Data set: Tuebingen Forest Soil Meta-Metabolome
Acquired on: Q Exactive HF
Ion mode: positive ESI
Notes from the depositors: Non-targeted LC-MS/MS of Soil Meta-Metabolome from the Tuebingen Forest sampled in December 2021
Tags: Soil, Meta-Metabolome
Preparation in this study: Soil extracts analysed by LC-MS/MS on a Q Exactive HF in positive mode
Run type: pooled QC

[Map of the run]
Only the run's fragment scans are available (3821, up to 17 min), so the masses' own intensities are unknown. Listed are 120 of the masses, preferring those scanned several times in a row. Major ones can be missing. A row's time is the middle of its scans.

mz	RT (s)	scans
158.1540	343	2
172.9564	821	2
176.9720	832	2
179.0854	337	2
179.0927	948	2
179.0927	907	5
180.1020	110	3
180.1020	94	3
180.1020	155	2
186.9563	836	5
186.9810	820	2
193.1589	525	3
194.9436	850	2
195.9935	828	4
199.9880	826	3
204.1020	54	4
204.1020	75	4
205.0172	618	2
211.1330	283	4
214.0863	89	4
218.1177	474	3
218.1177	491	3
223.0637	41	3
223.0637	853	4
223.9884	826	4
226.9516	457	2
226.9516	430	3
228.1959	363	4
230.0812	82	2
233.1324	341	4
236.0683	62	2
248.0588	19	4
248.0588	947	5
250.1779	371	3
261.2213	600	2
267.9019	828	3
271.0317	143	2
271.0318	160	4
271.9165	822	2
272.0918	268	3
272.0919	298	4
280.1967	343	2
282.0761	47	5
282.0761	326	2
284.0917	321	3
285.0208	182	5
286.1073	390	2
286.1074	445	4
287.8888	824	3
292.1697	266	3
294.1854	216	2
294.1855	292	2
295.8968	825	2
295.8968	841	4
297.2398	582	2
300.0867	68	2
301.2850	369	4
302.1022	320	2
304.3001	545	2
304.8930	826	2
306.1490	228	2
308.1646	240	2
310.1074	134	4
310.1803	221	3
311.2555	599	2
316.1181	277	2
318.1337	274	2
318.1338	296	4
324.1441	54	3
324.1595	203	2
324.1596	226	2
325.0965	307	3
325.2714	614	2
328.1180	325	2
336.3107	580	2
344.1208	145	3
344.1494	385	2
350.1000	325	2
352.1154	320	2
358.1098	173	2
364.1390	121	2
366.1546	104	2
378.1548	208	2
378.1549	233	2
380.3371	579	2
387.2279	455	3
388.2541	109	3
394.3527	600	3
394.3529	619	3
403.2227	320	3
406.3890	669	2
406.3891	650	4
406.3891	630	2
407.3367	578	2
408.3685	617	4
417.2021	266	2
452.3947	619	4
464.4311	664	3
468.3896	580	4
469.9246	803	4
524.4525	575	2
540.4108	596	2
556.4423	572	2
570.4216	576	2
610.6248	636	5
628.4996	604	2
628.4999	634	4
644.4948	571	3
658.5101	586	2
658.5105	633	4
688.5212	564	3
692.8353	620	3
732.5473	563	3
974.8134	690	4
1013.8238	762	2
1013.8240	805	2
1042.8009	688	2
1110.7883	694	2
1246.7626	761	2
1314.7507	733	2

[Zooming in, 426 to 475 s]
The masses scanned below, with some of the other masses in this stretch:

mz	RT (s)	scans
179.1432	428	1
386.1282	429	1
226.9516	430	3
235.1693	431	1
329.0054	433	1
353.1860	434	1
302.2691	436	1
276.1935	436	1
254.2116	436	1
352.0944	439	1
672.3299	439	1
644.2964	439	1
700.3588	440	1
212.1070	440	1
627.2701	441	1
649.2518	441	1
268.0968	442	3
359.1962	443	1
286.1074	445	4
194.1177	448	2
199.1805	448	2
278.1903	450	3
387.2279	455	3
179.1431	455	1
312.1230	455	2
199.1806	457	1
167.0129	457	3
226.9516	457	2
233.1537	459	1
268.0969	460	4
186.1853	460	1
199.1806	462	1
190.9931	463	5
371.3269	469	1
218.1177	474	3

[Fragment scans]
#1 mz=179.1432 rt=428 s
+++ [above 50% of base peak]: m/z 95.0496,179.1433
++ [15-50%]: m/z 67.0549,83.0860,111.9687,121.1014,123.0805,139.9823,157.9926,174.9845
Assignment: Ion formula C12H19O+; adduct and structure open.
Annotated peaks:
- m/z 179.1433 C12H19O+ (precursor)
- m/z 123.0805 C8H11O+ (loss of C4H8)
- m/z 121.1014 C9H13+ (loss of C3H6O)
- m/z 95.0496 C6H7O+ (loss of C6H12)
- m/z 83.0860 C6H11+ (loss of C6H8O)
- m/z 67.0549 C5H7+

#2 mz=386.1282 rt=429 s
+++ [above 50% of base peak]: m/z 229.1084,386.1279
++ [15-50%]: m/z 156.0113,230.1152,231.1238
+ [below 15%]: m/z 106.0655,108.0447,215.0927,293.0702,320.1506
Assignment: Ion C18H20N5O3S+, likely [M+H]+ of C18H19N5O3S; structure open. Class: Benzene and substituted derivatives.
Annotated peaks:
- m/z 386.1279 C18H20N5O3S+ (precursor)
- m/z 320.1506 C18H18N5O+ (loss of H2O2S)
- m/z 293.0702 C12H13N4O3S+ (loss of C6H7N)
- m/z 231.1238 C12H15N4O+
- m/z 229.1084 C12H13N4O+
- m/z 215.0927 C11H11N4O+
- m/z 156.0113 C6H6NO2S+
- m/z 108.0447 C6H6NO+
- m/z 106.0655 C7H8N+
Structure candidates for C18H19N5O3S [M+H]+, most likely first:
- Nc1ccc(S(=O)(=O)Nc2nc3ccccc3nc2N2CCOCC2)cc1: 0.11
- other: 0.89

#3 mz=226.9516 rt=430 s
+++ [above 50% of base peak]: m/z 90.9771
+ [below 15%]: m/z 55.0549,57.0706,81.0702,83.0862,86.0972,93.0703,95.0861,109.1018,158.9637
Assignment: Likely salt cluster ion.

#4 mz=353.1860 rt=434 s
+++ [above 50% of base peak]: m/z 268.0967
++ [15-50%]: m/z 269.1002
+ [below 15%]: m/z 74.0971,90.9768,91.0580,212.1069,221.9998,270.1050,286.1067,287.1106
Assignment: Ion C21H25N2O3+, likely [M+H]+ of C21H24N2O3; structure open.
Annotated peaks:
- m/z 268.0967 C16H14NO3+ (loss of C5H11N)
- m/z 74.0971 C4H12N+
Structure candidates for C21H24N2O3 [M+H]+, most likely first:
- O=C(c1cc2cc3c4c(c2oc1=O)CCCN4CCC3)N1CCCCC1: 0.40
- other: 0.60

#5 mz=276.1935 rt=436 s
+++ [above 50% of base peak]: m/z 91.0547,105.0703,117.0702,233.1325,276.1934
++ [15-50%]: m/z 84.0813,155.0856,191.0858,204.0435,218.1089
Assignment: Ion formula C15H27NNaO2+; adduct and structure open. This ion alone may not settle the call.
Annotated peaks:
- m/z 276.1934 C15H27NNaO2+ (precursor)
- m/z 117.0702 C9H9+
- m/z 105.0703 C8H9+
- m/z 91.0547 C7H7+
- m/z 84.0813 C5H10N+

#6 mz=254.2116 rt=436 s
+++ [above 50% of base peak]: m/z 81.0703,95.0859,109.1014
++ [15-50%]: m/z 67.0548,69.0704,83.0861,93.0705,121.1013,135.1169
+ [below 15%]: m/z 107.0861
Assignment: Ion formula C15H28NO2+; adduct and structure open.
Annotated peaks:
- m/z 135.1169 C10H15+
- m/z 121.1013 C9H13+
- m/z 109.1014 C8H13+
- m/z 107.0861 C8H11+
- m/z 95.0859 C7H11+
- m/z 93.0705 C7H9+
- m/z 83.0861 C6H11+
- m/z 81.0703 C6H9+
- m/z 69.0704 C5H9+
- m/z 67.0548 C5H7+

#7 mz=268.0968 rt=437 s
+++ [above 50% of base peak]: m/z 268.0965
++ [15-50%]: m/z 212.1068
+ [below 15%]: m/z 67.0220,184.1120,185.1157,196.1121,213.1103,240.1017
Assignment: Ion formula C16H14NO3+; adduct and structure open. Class: Coumarins and derivatives.
Annotated peaks:
- m/z 268.0965 C16H14NO3+ (precursor)
- m/z 240.1017 C15H14NO2+ (loss of CO)
- m/z 212.1068 C14H14NO+ (loss of C2O2)
- m/z 184.1120 C13H14N+ (loss of C3O3)

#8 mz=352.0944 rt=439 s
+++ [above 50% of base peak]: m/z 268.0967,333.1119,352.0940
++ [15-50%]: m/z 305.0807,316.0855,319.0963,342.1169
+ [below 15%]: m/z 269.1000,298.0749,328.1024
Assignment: Ion formula probably C18H19KNO4+.

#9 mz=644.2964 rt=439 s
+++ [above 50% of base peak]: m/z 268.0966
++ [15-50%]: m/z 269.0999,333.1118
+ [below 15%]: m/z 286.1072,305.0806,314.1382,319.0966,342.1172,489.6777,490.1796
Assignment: Ion formula C36H42N3O8+; adduct and structure open. This ion alone may not settle the call.
Annotated peaks:
- m/z 333.1118 C21H17O4+
- m/z 319.0966 C20H15O4+
- m/z 305.0806 C19H13O4+
- m/z 286.1072 C16H16NO4+
- m/z 268.0966 C16H14NO3+

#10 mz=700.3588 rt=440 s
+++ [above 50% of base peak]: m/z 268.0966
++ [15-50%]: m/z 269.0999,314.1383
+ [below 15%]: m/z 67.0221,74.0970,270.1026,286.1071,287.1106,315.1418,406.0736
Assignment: Formula candidates: C36H56NNaO9P+ 0.31.

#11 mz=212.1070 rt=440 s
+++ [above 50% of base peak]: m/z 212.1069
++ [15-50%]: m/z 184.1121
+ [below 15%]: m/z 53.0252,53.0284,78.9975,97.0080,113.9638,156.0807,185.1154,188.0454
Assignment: Ion C14H14NO+, likely [M+H]+ of C14H13NO; structure open.
Annotated peaks:
- m/z 212.1069 C14H14NO+ (precursor)
- m/z 184.1121 C13H14N+ (loss of CO)

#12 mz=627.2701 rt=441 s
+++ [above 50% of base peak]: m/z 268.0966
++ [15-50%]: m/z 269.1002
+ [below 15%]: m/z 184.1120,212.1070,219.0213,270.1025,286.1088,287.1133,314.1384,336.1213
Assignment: Ion formula C36H39N2O8+; adduct and structure open. Class: Coumarins and derivatives.
Annotated peaks:
- m/z 286.1088 C16H16NO4+
- m/z 268.0966 C16H14NO3+
- m/z 212.1070 C14H14NO+
- m/z 184.1120 C13H14N+

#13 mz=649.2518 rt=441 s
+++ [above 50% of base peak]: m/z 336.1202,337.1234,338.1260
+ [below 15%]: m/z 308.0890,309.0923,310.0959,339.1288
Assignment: Ion formula C36H38N2NaO8+; adduct and structure open. This ion alone may not settle the call.
Annotated peaks:
- m/z 338.1260 C19H18N2O4+•
- m/z 337.1234 C24H17O2+
- m/z 336.1202 C18H19NNaO4+

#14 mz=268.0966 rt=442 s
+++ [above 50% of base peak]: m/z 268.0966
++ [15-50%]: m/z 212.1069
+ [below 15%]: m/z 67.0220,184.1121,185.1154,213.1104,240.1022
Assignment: Ion formula C16H14NO3+; adduct and structure open. Class: Coumarins and derivatives.
Annotated peaks:
- m/z 268.0966 C16H14NO3+ (precursor)
- m/z 240.1022 C15H14NO2+ (loss of CO)
- m/z 212.1069 C14H14NO+ (loss of C2O2)
- m/z 184.1121 C13H14N+ (loss of C3O3)

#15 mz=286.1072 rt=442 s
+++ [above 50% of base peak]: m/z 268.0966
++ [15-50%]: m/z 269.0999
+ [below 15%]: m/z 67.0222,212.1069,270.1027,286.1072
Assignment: [M+H]+ of C16H15NO4; a weak lead is Coumarin 343, O=C(O)c1cc2cc3c4c(c2oc1=O)CCCN4CCC3 or something close to it. Class: Coumarins and derivatives.
Annotated peaks:
- m/z 286.1072 C16H16NO4+ (precursor)
- m/z 268.0966 C16H14NO3+ (loss of H2O)
- m/z 212.1069 C14H14NO+ (loss of C2H2O3)
Structure candidates for C16H15NO4 [M+H]+, most likely first:
- Coumarin 343, O=C(O)c1cc2cc3c4c(c2oc1=O)CCCN4CCC3: 0.49
- other: 0.51

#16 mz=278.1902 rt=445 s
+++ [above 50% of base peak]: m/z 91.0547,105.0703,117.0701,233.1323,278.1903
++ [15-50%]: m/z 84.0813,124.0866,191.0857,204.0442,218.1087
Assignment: Ion formula C20H24N+; adduct and structure open. Class: Dibenzocycloheptenes.
Annotated peaks:
- m/z 278.1903 C20H24N+ (precursor)
- m/z 233.1323 C18H17+ (loss of C2H7N)
- m/z 218.1087 C17H14+•
- m/z 191.0857 C15H11+ (loss of C5H13N)
- m/z 117.0701 C9H9+
- m/z 105.0703 C8H9+
- m/z 91.0547 C7H7+
- m/z 84.0813 C5H10N+

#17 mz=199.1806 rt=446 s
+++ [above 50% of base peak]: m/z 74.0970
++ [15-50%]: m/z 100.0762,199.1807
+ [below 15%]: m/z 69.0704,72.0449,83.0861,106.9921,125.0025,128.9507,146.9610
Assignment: Ion C11H23N2O+, likely [M+H]+ of C11H22N2O; structure open. Class: Organic carbonic acids and derivatives.
Annotated peaks:
- m/z 199.1807 C11H23N2O+ (precursor)
- m/z 100.0762 C5H10NO+ (loss of C6H13N)
- m/z 83.0861 C6H11+
- m/z 74.0970 C4H12N+
- m/z 72.0449 C3H6NO+
- m/z 69.0704 C5H9+
Structure candidates for C11H22N2O [M+H]+, most likely first:
- 3-cyclohexyl-1,1-diethylurea, CCN(CC)C(=O)NC1CCCCC1: 0.20
- other: 0.80

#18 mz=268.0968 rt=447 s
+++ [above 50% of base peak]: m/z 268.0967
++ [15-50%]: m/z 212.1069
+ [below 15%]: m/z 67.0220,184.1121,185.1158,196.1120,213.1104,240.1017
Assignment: Ion formula C16H14NO3+; adduct and structure open. Class: Coumarins and derivatives.
Annotated peaks:
- m/z 268.0967 C16H14NO3+ (precursor)
- m/z 240.1017 C15H14NO2+ (loss of CO)
- m/z 212.1069 C14H14NO+ (loss of C2O2)
- m/z 184.1121 C13H14N+ (loss of C3O3)

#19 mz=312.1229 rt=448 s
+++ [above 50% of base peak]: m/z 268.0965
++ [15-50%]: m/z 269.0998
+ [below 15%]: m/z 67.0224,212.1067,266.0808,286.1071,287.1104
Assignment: Ion C18H18NO4+, likely [M+H]+ of C18H17NO4; structure open.
Annotated peaks:
- m/z 286.1071 C16H16NO4+ (loss of C2H2)
- m/z 268.0965 C16H14NO3+ (loss of C2H4O)
Structure candidates for C18H17NO4 [M+H]+, most likely first:
- C=COC(=O)c1cc2cc3c4c(c2oc1=O)CCCN4CCC3 (in silico): 0.10
- other: 0.90

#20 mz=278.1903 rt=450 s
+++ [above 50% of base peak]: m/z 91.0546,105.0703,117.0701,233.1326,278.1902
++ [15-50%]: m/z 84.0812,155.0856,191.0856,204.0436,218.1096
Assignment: Ion formula C20H24N+; adduct and structure open. Class: Dibenzocycloheptenes.
Annotated peaks:
- m/z 278.1902 C20H24N+ (precursor)
- m/z 233.1326 C18H17+ (loss of C2H7N)
- m/z 218.1096 C17H14+•
- m/z 191.0856 C15H11+ (loss of C5H13N)
- m/z 155.0856 C12H11+
- m/z 117.0701 C9H9+
- m/z 105.0703 C8H9+
- m/z 91.0546 C7H7+
- m/z 84.0812 C5H10N+

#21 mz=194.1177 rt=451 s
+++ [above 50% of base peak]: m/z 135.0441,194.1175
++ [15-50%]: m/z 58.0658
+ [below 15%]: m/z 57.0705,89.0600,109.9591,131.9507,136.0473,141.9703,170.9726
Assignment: Ion formula C11H16NO2+; adduct and structure open.
Annotated peaks:
- m/z 194.1175 C11H16NO2+ (precursor)
- m/z 135.0441 C8H7O2+ (loss of C3H9N)
- m/z 58.0658 C3H8N+
- m/z 57.0705 C4H9+

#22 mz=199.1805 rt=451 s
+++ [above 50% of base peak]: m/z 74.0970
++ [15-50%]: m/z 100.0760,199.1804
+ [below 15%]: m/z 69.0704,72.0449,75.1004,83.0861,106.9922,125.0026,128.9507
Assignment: Ion C11H23N2O+, likely [M+H]+ of C11H22N2O; structure open. Class: Organic carbonic acids and derivatives.
Annotated peaks:
- m/z 199.1804 C11H23N2O+ (precursor)
- m/z 100.0760 C5H10NO+ (loss of C6H13N)
- m/z 83.0861 C6H11+
- m/z 74.0970 C4H12N+
- m/z 72.0449 C3H6NO+
- m/z 69.0704 C5H9+
Structure candidates for C11H22N2O [M+H]+, most likely first:
- 3-cyclohexyl-1,1-diethylurea, CCN(CC)C(=O)NC1CCCCC1: 0.45
- other: 0.55

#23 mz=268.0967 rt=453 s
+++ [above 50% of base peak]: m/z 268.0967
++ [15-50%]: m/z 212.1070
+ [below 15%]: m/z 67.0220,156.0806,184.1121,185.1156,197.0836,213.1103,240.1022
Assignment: Ion formula C16H14NO3+; adduct and structure open. Class: Coumarins and derivatives.
Annotated peaks:
- m/z 268.0967 C16H14NO3+ (precursor)
- m/z 240.1022 C15H14NO2+ (loss of CO)
- m/z 212.1070 C14H14NO+ (loss of C2O2)
- m/z 184.1121 C13H14N+ (loss of C3O3)

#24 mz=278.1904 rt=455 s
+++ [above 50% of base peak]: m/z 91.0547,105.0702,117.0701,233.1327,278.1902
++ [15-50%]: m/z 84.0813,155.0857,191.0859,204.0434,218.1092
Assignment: Ion formula C20H24N+; adduct and structure open. Class: Dibenzocycloheptenes.
Annotated peaks:
- m/z 278.1902 C20H24N+ (precursor)
- m/z 233.1327 C18H17+ (loss of C2H7N)
- m/z 218.1092 C17H14+•
- m/z 191.0859 C15H11+ (loss of C5H13N)
- m/z 155.0857 C12H11+
- m/z 117.0701 C9H9+
- m/z 105.0702 C8H9+
- m/z 91.0547 C7H7+
- m/z 84.0813 C5H10N+

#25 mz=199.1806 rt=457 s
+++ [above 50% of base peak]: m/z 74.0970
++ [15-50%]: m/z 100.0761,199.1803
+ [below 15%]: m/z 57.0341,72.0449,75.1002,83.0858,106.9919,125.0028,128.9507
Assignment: Ion C11H23N2O+, likely [M+H]+ of C11H22N2O; structure open. Class: Organic carbonic acids and derivatives.
Annotated peaks:
- m/z 199.1803 C11H23N2O+ (precursor)
- m/z 100.0761 C5H10NO+ (loss of C6H13N)
- m/z 83.0858 C6H11+
- m/z 74.0970 C4H12N+
- m/z 72.0449 C3H6NO+
- m/z 57.0341 C3H5O+
Structure candidates for C11H22N2O [M+H]+, most likely first:
- 3-cyclohexyl-1,1-diethylurea, CCN(CC)C(=O)NC1CCCCC1: 0.45
- other: 0.55

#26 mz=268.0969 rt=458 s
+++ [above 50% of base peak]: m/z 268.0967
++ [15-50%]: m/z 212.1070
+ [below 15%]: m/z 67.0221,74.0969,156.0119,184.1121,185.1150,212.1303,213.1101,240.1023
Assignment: Ion formula C16H14NO3+; adduct and structure open. Class: Coumarins and derivatives. Possibly formed in the source.
Annotated peaks:
- m/z 268.0967 C16H14NO3+ (precursor)
- m/z 240.1023 C15H14NO2+ (loss of CO)
- m/z 212.1070 C14H14NO+ (loss of C2O2)
- m/z 184.1121 C13H14N+ (loss of C3O3)

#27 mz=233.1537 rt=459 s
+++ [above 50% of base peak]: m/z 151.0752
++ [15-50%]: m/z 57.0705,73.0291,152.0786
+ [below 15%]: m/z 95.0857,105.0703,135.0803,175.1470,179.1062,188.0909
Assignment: Ion formula C15H21O2+; adduct and structure open.
Annotated peaks:
- m/z 179.1062 C11H15O2+ (loss of C4H6)
- m/z 151.0752 C9H11O2+ (loss of C6H10)
- m/z 135.0803 C9H11O+ (loss of C6H10O)
- m/z 105.0703 C8H9+
- m/z 95.0857 C7H11+
- m/z 73.0291 C3H5O2+
- m/z 57.0705 C4H9+

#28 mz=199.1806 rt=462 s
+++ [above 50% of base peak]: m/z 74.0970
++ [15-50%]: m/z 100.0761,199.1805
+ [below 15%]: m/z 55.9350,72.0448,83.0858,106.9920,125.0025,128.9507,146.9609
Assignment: Ion C11H23N2O+, likely [M+H]+ of C11H22N2O; structure open. Class: Organic carbonic acids and derivatives.
Annotated peaks:
- m/z 199.1805 C11H23N2O+ (precursor)
- m/z 100.0761 C5H10NO+ (loss of C6H13N)
- m/z 83.0858 C6H11+
- m/z 74.0970 C4H12N+
- m/z 72.0448 C3H6NO+
Structure candidates for C11H22N2O [M+H]+, most likely first:
- 3-cyclohexyl-1,1-diethylurea, CCN(CC)C(=O)NC1CCCCC1: 0.45
- other: 0.55

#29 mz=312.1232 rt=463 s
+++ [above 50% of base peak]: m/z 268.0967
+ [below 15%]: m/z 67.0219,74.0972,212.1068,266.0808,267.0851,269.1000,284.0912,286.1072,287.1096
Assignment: Ion C18H18NO4+, likely [M+H]+ of C18H17NO4; structure open.
Annotated peaks:
- m/z 286.1072 C16H16NO4+ (loss of C2H2)
- m/z 268.0967 C16H14NO3+ (loss of C2H4O)
- m/z 266.0808 C16H12NO3+ (loss of C2H6O)
Structure candidates for C18H17NO4 [M+H]+, most likely first:
- C=COC(=O)c1cc2cc3c4c(c2oc1=O)CCCN4CCC3 (in silico): 0.10
- other: 0.90

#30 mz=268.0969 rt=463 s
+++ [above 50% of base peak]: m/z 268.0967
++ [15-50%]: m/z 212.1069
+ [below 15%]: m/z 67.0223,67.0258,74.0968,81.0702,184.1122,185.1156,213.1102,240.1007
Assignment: Ion formula C16H14NO3+; adduct and structure open. Class: Coumarins and derivatives. Possibly formed in the source.
Annotated peaks:
- m/z 268.0967 C16H14NO3+ (precursor)
- m/z 212.1069 C14H14NO+ (loss of C2O2)
- m/z 184.1122 C13H14N+ (loss of C3O3)
- m/z 81.0702 C6H9+

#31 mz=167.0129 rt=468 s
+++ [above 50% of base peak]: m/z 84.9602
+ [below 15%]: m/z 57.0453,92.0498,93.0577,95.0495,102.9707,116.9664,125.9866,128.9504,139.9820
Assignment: Likely inorganic or metal-containing ion.

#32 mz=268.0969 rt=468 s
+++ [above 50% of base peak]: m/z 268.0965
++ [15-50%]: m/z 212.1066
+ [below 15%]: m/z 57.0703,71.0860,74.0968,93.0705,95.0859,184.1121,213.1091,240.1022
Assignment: Ion formula C16H14NO3+; adduct and structure open. Class: Coumarins and derivatives. Possibly formed in the source.
Annotated peaks:
- m/z 268.0965 C16H14NO3+ (precursor)
- m/z 240.1022 C15H14NO2+ (loss of CO)
- m/z 212.1066 C14H14NO+ (loss of C2O2)
- m/z 184.1121 C13H14N+ (loss of C3O3)
- m/z 93.0705 C7H9+

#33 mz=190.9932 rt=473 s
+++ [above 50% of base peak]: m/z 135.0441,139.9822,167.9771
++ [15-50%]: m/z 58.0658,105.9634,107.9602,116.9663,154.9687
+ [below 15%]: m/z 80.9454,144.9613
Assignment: Likely inorganic or metal-containing ion.

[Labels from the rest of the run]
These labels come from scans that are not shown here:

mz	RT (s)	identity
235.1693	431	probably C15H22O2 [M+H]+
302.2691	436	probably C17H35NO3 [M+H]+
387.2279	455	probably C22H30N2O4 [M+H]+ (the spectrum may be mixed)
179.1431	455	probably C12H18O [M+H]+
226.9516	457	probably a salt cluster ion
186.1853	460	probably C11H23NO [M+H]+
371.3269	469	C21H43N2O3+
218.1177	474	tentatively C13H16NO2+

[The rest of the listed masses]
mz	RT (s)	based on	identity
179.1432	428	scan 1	C12H19O+
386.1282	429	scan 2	probably C18H19N5O3S [M+H]+
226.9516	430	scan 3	probably a salt cluster ion
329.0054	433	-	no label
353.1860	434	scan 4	probably C21H24N2O3 [M+H]+
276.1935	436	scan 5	probably C15H27NNaO2+
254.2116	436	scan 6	C15H28NO2+
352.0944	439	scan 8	tentatively C18H19KNO4+
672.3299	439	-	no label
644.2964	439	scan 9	probably C36H42N3O8+
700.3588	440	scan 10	no label
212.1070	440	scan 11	probably C14H13NO [M+H]+
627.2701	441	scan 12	C36H39N2O8+
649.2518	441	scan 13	probably C36H38N2NaO8+
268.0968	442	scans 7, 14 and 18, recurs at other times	C16H14NO3+ (perhaps background, or a peak's tail)
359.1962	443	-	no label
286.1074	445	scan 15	tentatively Coumarin 343 or an isomer, C16H15NO4 [M+H]+, usually a lab contaminant
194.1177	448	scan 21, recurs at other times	C11H16NO2+ (perhaps background, or a peak's tail)
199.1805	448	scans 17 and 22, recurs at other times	probably C11H22N2O [M+H]+ (perhaps background, or a peak's tail)
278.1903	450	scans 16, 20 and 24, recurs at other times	C20H24N+ (perhaps background, or a peak's tail)
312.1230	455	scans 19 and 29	probably C18H17NO4 [M+H]+
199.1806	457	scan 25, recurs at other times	probably C11H22N2O [M+H]+ (perhaps background, or a peak's tail)
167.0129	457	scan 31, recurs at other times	probably an inorganic or metal-containing ion (perhaps background, or a peak's tail)
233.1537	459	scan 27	C15H21O2+
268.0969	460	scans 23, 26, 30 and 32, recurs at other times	C16H14NO3+ (perhaps background, or a peak's tail)
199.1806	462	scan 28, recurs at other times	probably C11H22N2O [M+H]+ (perhaps background, or a peak's tail)
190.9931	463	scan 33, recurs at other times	probably an inorganic or metal-containing ion (perhaps background, or a peak's tail)